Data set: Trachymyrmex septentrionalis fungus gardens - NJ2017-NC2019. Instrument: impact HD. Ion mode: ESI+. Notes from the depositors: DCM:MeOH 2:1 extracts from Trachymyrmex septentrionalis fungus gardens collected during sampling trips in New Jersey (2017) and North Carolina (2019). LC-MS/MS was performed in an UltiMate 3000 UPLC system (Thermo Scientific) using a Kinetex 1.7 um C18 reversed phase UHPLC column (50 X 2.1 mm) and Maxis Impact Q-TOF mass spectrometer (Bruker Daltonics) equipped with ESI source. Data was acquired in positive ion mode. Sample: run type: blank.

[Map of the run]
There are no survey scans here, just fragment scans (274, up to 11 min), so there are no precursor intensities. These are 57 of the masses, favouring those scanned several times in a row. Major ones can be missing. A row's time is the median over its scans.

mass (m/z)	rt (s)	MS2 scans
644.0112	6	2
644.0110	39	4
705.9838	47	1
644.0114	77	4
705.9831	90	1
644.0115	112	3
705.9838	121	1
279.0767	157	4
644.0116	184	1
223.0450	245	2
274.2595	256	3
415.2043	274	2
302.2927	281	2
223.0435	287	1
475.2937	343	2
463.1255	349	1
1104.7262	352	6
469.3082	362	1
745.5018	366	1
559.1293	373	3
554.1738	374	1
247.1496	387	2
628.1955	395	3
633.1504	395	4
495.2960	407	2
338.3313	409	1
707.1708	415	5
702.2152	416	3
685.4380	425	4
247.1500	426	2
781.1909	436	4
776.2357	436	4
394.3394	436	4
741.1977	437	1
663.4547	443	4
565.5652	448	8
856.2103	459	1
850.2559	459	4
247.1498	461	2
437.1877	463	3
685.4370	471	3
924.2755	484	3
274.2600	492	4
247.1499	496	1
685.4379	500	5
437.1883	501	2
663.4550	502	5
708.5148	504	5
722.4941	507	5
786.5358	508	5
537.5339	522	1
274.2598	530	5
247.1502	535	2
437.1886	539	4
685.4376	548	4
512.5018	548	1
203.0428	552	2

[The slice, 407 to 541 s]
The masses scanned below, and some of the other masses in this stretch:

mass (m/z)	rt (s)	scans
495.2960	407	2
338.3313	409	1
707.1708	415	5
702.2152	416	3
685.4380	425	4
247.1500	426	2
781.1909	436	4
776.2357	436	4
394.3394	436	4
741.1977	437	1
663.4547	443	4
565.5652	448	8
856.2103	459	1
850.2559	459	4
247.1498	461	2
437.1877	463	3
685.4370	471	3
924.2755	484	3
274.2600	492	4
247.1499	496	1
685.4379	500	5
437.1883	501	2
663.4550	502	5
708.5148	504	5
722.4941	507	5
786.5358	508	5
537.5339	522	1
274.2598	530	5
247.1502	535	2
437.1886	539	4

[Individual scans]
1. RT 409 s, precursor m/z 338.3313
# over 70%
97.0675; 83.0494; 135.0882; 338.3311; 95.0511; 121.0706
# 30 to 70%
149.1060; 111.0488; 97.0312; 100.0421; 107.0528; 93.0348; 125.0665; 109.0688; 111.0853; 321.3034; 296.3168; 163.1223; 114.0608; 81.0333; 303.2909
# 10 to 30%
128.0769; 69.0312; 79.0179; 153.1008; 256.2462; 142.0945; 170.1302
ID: Neutral losses: NH3 to 321.3034. By mass alone: 83.0494 C5H7O+, 81.0333 C5H5O+, 79.0179 C5H3O+. No formula scored well. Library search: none.

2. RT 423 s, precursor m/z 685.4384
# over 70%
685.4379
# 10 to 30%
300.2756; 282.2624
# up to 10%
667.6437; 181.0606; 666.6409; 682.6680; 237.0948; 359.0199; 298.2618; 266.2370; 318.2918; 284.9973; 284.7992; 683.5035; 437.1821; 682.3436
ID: Tentative composition C42H63NaO4P+. This ion alone may not settle the call.

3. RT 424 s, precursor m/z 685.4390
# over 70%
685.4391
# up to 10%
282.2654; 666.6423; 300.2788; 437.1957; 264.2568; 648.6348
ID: Tentative composition C42H63NaO4P+. This ion alone may not settle the call.

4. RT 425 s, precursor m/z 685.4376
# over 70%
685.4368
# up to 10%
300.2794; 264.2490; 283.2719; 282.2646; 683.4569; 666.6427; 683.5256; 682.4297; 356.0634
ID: Tentative composition C42H63NaO4P+. This ion alone may not settle the call.

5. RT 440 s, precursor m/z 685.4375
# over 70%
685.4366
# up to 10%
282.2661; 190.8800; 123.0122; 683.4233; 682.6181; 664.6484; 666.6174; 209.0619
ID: The ion is C42H63NaO4P+. This ion alone may not settle the call.

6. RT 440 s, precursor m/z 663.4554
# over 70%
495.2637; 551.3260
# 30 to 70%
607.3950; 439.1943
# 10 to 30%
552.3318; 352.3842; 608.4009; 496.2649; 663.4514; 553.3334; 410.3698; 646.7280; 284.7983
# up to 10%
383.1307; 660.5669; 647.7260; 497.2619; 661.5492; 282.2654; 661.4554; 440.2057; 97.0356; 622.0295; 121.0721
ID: The ion is C42H64O4P+. A better scan would help confirm this.

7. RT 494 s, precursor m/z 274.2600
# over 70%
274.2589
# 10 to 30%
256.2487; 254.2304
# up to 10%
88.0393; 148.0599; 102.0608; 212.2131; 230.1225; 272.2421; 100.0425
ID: Neutral losses: H2O to 256.2487. No formula scored well. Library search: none.

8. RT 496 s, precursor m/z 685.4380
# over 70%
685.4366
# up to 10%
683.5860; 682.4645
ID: The ion is C42H63NaO4P+. This ion alone may not settle the call.

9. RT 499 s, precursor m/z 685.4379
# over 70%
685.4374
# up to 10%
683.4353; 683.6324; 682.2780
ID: The ion is C42H63NaO4P+. This ion alone may not settle the call.

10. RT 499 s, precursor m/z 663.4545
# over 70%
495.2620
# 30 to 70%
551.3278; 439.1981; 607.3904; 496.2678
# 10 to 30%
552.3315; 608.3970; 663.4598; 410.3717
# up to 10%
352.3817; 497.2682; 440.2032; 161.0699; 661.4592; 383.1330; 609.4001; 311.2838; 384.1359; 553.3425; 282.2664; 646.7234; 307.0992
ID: Neutral losses: C4H8 to 607.3904. The ion is C42H64O4P+. A better scan would help confirm this.

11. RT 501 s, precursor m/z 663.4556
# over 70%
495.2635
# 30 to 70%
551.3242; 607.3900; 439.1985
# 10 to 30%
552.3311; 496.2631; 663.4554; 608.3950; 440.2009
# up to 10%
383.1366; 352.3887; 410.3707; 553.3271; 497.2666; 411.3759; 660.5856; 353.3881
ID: The ion is C42H64O4P+. A better scan would help confirm this.

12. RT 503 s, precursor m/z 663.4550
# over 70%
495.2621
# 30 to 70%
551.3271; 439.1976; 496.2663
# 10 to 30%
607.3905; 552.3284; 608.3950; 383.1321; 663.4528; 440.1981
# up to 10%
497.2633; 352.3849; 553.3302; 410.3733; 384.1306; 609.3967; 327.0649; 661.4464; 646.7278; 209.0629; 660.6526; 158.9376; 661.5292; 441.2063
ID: Neutral losses: C4H8 to 607.3905. The ion is C42H64O4P+. A better scan would help confirm this.

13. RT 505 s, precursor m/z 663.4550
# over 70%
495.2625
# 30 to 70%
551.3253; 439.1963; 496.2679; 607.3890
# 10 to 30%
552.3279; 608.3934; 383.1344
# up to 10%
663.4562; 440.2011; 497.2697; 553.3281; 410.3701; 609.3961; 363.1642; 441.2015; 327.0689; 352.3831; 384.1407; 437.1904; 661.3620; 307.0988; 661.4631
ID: The ion is C42H64O4P+. A better scan would help confirm this.

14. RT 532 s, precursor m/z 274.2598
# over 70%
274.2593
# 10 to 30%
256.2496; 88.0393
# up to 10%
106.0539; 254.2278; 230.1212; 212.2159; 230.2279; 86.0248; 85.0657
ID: Neutral losses: H2O to 256.2496. No formula scored well. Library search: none.

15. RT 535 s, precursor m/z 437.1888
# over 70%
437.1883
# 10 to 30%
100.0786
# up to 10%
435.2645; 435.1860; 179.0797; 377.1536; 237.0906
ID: Tentative composition C25H29N2O3S+. A better scan would help confirm this.

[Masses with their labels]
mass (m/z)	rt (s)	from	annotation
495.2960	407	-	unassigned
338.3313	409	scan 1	unassigned
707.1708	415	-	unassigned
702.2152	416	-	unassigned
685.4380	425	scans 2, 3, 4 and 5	tentatively C42H63NaO4P+
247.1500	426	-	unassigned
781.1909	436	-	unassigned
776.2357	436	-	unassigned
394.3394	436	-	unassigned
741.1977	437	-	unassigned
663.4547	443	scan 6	probably C42H64O4P+
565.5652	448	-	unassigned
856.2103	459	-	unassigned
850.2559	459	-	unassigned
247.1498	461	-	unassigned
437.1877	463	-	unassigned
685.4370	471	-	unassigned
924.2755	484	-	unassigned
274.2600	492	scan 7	unassigned
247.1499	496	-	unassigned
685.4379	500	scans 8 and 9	probably C42H63NaO4P+
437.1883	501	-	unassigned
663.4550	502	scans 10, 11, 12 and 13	probably C42H64O4P+
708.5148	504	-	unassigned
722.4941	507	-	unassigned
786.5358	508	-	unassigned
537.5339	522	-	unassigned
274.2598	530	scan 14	unassigned
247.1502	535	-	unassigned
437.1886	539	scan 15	tentatively C25H29N2O3S+